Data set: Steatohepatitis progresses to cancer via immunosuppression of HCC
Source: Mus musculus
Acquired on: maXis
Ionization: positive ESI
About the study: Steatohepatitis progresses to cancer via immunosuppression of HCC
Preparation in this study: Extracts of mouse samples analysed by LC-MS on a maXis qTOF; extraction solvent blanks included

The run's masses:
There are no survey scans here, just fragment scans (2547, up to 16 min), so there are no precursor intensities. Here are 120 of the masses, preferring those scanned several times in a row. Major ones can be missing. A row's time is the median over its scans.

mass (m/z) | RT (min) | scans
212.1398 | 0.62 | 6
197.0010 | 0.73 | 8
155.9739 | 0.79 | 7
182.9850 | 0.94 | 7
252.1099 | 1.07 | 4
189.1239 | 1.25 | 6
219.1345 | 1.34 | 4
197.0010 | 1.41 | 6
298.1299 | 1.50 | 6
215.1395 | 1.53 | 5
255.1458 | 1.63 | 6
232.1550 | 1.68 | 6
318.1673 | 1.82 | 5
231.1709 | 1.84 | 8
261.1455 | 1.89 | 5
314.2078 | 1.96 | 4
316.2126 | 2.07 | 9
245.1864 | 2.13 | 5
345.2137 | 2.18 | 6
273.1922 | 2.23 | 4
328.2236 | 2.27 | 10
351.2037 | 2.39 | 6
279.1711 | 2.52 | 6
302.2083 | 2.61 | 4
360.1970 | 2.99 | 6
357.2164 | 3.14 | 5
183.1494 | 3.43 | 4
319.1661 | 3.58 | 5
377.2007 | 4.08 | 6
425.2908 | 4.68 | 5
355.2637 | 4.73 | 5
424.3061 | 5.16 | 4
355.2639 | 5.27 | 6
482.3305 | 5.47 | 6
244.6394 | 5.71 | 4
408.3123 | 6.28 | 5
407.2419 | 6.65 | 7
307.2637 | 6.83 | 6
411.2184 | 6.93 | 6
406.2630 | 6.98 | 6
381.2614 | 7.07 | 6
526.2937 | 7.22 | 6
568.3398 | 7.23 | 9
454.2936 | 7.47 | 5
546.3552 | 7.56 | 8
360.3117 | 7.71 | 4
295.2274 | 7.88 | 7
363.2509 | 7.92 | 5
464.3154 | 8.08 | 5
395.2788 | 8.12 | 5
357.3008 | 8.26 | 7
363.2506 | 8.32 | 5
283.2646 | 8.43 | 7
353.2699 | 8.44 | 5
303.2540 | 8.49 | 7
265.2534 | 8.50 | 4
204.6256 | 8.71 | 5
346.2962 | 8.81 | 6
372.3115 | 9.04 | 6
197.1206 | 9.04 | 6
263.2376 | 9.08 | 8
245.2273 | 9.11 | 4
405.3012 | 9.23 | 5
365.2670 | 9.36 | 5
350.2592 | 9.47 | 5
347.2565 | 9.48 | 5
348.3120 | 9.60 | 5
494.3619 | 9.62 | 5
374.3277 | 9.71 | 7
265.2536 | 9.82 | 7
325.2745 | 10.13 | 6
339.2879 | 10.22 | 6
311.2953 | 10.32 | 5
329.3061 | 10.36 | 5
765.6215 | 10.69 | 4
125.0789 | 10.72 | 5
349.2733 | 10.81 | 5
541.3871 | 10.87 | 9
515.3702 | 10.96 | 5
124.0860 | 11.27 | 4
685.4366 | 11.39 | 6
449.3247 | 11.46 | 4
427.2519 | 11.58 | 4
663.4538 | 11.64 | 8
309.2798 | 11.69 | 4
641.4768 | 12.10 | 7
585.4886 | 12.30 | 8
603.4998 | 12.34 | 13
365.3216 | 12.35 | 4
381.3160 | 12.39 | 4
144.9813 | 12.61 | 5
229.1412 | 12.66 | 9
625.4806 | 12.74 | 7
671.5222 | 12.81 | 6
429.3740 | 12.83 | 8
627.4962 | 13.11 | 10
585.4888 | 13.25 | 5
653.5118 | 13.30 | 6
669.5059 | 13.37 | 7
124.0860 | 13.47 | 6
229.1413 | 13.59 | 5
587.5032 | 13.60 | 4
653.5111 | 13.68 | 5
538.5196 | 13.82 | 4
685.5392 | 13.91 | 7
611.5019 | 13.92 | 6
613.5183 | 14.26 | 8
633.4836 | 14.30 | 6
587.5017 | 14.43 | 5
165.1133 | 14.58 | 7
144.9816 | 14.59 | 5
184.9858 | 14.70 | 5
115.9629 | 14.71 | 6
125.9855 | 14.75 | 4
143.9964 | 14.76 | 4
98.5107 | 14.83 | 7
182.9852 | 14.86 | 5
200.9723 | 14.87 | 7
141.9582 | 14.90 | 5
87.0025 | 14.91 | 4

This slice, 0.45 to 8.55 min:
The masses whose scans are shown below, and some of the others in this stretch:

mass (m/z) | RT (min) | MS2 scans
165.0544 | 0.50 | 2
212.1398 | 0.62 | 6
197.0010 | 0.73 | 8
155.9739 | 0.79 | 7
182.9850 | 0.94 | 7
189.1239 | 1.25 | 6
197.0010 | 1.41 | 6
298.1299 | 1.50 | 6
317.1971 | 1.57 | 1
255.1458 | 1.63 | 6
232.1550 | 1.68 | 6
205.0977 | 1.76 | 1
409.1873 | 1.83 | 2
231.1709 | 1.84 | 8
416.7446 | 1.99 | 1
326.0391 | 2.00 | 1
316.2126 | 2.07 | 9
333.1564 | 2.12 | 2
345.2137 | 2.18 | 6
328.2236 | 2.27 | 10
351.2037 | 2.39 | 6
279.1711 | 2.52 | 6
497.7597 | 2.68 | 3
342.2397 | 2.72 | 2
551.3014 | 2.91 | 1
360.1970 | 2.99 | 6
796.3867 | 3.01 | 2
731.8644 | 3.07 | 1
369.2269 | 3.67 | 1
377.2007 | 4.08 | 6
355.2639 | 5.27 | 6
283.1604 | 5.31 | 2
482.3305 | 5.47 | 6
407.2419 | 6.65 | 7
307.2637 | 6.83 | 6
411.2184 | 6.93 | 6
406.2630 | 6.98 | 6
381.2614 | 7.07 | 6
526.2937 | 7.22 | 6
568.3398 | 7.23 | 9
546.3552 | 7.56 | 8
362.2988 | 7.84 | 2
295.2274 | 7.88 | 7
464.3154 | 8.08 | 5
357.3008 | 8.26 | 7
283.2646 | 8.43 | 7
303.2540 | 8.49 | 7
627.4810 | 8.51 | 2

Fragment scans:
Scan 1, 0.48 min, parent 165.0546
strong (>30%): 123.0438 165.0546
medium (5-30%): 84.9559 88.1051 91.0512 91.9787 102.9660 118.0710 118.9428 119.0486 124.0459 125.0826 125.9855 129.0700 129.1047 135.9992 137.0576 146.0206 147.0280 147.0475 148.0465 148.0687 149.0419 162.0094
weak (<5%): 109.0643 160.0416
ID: Composition C9H9O3+; not identified further. Confidence 1.00.
Peaks: 165.0546 C9H9O3+ (precursor); 123.0438 C7H7O2+ (loss of C2H2O); 119.0486 C8H7O+ (loss of CH2O2); 109.0643 C7H9O+ (loss of C2O2)

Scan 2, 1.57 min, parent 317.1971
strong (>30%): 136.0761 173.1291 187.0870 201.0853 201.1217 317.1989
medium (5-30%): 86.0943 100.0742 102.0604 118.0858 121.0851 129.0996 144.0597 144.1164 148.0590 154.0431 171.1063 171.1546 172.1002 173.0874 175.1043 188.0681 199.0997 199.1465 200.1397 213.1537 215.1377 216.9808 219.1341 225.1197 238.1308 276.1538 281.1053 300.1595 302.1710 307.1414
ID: Small ions: 136.0761 C8H10NO+, 121.0851 C5H13O3+, 118.0858 C5H12NO2+. Possible markers: 136.0761 (tyrosine immonium).

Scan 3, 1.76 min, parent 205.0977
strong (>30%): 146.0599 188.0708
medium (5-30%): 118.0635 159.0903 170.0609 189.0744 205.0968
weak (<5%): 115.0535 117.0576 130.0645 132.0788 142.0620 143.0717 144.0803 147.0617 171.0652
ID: Level 2: Tryptophan | C11H12N2O2 | [M+H]+ | NC(Cc1c[nH]c2ccccc12)C(=O)O The spectrum does not separate it from O=C(O)CNCc1c[nH]c2ccccc12. Belongs to Organoheterocyclic compounds / Indoles and derivatives.
Peaks: 205.0968 C11H13N2O2+ (precursor); 188.0708 C11H10NO2+ (loss of NH3); 159.0903 C10H11N2+ (loss of CH2O2); 146.0599 C9H8NO+ (loss of C2H5NO); 144.0803 C10H10N+ (loss of CH3NO2); 130.0645 C9H8N+ (loss of C2H5NO2)

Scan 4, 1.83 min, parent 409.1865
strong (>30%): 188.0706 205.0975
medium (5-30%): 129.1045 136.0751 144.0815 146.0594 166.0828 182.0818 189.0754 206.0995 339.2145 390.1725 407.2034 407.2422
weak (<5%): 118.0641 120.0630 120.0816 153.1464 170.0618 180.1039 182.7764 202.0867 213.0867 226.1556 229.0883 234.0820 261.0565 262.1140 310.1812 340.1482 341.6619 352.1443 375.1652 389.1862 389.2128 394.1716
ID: Elutes with scan 3, and together they fit one molecule, C11H12N2O2, as [M+H]+ there and [2M+H]+ here. The ion is then C22H25N4O4+.
Peaks: 205.0975 C11H13N2O2+; 188.0706 C11H10NO2+; 146.0594 C9H8NO+; 136.0751 C8H10NO+

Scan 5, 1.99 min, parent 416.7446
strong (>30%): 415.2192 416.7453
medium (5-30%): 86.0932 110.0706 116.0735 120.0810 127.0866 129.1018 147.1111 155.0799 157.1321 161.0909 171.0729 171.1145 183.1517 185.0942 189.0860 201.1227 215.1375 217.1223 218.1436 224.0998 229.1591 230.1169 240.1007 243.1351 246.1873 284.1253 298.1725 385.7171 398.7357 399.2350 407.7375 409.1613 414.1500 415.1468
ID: Small ions: 161.0909 C6H13N2O3+, 127.0866 C6H11N2O+, 120.0810 C8H10N+, 110.0706 C5H8N3+.

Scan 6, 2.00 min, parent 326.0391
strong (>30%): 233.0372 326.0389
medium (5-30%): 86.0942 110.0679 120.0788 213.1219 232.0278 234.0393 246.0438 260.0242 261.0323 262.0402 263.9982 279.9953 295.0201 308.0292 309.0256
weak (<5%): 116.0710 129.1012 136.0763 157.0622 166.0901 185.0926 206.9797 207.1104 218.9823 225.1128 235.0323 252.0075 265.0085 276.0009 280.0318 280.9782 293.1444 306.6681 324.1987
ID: C16H9FN3O2S+ fits the precursor's mass; [M+H]+ of C16H8FN3O2S. Structure not assigned.
Peaks: 326.0389 C16H9FN3O2S+ (precursor); 280.0318 C15H7FN3S+ (loss of CH2O2)

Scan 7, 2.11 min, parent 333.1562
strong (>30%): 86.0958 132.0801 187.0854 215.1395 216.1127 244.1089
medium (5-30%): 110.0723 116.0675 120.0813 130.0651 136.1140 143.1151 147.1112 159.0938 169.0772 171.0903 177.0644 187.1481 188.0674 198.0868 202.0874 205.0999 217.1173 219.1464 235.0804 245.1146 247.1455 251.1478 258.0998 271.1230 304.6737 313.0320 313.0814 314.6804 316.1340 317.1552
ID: Small ions: 171.0903 C11H11N2+, 132.0801 C9H10N+, 130.0651 C9H8N+, 120.0813 C8H10N+, 86.0958 C5H12N+. Possible markers: 130.0651 (indole methylene), 120.0813 (phenylalanine immonium), 86.0958 (leucine or isoleucine immonium). Tentative formulas, best first: C16H21N4O4+ 0.25.

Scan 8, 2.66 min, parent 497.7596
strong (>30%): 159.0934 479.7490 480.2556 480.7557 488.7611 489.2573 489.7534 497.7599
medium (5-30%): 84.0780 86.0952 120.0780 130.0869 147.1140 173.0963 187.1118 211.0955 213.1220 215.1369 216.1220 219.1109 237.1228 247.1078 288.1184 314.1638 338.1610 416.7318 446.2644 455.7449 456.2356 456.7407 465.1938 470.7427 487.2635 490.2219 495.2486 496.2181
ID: Neutral losses: C2H2O to 455.7449. Small ions: 86.0952 C5H12N+. Possible markers: 86.0952 (leucine or isoleucine immonium).

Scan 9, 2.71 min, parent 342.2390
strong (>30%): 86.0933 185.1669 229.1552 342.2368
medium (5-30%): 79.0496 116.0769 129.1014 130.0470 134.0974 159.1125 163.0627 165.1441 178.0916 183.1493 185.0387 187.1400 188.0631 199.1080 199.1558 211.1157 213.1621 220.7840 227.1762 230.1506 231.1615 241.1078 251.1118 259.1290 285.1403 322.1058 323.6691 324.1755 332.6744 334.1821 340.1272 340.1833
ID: Ion C17H32N3O4+, likely [M+H]+ of C17H31N3O4; structure open. Confidence 0.96. Class: Carboxylic acids and derivatives.
Possible structures for C17H31N3O4 [M+H]+ (probability): 0.23 diprotin A, CCC(C)C(N)C(=O)N1CCCC1C(=O)NC(C(=O)O)C(C)CC; 0.05 Leu-Pro-Ile, CCC(C)C(NC(=O)C1CCCN1C(=O)C(N)CC(C)C)C(=O)O; 0.72 none of these
Peaks: 342.2368 C17H32N3O4+ (precursor); 229.1552 C14H19N3+•; 213.1621 C16H21+; 199.1080 C9H15N2O3+; 183.1493 C10H19N2O+; 159.1125 C7H15N2O2+; 129.1014 C6H13N2O+

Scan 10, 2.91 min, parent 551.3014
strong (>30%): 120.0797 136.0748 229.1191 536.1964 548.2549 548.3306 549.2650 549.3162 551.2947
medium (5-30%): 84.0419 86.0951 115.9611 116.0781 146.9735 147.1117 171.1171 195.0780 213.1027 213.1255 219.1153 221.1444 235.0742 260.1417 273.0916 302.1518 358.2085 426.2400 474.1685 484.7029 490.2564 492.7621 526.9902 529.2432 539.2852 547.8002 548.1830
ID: Small ions: 171.1171 C13H15+, 147.1117 C6H15N2O2+, 120.0797 C8H10N+, 86.0951 C5H12N+. Possible markers: 120.0797 (phenylalanine immonium), 86.0951 (leucine or isoleucine immonium).

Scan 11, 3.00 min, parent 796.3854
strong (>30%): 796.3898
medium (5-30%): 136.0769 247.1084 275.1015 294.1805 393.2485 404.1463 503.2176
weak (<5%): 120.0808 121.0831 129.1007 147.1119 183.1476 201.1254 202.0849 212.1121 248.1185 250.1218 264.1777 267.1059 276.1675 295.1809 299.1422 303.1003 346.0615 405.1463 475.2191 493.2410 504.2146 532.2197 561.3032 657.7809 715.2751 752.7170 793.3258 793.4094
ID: Small ions: 147.1119 C6H15N2O2+, 120.0808 C8H10N+.

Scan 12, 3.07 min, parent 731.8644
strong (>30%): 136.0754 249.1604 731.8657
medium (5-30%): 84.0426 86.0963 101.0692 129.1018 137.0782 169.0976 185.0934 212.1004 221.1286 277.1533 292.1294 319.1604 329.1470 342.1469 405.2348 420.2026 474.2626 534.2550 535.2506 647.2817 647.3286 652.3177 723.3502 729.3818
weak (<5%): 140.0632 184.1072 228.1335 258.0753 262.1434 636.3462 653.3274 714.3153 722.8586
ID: Small ions: 136.0754 C8H10NO+, 86.0963 C5H12N+. Possible markers: 136.0754 (tyrosine immonium).

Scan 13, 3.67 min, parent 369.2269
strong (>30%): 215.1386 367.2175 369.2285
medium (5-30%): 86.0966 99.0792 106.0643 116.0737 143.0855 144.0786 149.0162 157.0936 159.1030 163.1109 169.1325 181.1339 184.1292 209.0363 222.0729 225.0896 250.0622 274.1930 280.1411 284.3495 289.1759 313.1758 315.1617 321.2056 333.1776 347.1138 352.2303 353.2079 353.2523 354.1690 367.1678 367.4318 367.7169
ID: Small ions: 143.0855 C11H11+, 106.0643 C7H8N+, 86.0966 C5H12N+.

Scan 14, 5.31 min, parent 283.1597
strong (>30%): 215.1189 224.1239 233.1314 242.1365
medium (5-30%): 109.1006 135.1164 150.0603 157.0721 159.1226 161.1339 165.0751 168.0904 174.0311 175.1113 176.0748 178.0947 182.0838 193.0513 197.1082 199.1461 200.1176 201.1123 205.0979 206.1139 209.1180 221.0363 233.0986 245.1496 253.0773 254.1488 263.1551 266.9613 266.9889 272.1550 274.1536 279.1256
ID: Small ions: 159.1226 C6H15N4O+.

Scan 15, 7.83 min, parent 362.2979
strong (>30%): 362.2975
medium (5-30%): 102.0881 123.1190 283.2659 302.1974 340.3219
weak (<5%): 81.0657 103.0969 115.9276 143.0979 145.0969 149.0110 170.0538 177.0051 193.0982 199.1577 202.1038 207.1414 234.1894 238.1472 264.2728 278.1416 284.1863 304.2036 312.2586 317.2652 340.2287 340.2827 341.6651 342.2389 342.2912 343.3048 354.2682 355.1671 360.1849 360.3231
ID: Neutral losses: HF to 342.2912. Small ions: 103.0969 C3H11N4+.

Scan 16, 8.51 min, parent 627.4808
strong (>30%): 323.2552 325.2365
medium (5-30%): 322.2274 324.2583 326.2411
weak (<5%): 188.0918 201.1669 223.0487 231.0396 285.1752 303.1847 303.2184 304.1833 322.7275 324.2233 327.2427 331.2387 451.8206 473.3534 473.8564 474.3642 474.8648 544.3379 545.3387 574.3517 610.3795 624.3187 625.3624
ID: Composition C34H68NaO8+; not identified further. Confidence 0.99. Class: Glycerolipids.
Peaks: 325.2365 C19H33O4+

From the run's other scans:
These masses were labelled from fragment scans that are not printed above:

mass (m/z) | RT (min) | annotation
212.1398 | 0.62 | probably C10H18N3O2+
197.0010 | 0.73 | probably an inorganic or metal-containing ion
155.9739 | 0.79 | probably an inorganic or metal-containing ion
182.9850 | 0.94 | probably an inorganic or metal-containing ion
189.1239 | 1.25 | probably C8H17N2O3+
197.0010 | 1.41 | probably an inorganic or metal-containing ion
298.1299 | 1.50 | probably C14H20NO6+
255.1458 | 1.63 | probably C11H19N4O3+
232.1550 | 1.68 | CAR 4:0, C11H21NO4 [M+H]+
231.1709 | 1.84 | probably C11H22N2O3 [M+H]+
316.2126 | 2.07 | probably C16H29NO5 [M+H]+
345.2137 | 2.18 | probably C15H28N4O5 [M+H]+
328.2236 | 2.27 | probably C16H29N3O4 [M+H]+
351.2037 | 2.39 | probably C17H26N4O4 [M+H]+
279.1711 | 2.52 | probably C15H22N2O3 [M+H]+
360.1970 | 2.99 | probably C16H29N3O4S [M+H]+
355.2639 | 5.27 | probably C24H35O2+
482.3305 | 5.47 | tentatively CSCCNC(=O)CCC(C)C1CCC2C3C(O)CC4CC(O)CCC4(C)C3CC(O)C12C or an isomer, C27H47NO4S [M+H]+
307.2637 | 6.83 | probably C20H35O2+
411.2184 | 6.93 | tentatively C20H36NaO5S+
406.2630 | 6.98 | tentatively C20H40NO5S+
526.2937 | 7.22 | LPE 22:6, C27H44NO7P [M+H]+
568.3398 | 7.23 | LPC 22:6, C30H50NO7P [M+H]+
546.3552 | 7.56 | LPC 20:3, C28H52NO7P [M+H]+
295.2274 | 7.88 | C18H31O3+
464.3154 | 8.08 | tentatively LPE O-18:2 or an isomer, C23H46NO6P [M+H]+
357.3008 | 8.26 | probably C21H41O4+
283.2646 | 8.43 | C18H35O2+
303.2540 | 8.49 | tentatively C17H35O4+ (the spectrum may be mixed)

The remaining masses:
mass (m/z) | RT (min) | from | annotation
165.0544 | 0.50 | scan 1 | C9H9O3+
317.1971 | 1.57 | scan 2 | unknown
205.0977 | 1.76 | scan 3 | putatively Tryptophan or an isomer, C11H12N2O2 [M+H]+
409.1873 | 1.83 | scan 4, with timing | probably [2M+H]+ of the molecule that gives 205.0977 (putatively Tryptophan or an isomer)
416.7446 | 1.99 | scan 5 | unknown
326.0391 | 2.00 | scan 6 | probably C16H8FN3O2S [M+H]+
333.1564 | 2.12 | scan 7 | unknown
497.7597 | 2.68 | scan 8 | unknown
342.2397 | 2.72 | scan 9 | probably C17H31N3O4 [M+H]+
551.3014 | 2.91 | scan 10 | unknown
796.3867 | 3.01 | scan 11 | unknown
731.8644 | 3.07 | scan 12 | unknown
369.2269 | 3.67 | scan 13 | unknown
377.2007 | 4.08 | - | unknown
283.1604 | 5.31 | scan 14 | unknown
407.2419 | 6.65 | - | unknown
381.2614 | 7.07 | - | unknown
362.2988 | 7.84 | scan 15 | unknown
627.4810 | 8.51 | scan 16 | C34H68NaO8+

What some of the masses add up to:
- At 1.76 min, 2 masses probably come from one molecule, putatively Tryptophan or an isomer (C11H12N2O2): 205.0977 [M+H]+ and 409.1873 [2M+H]+.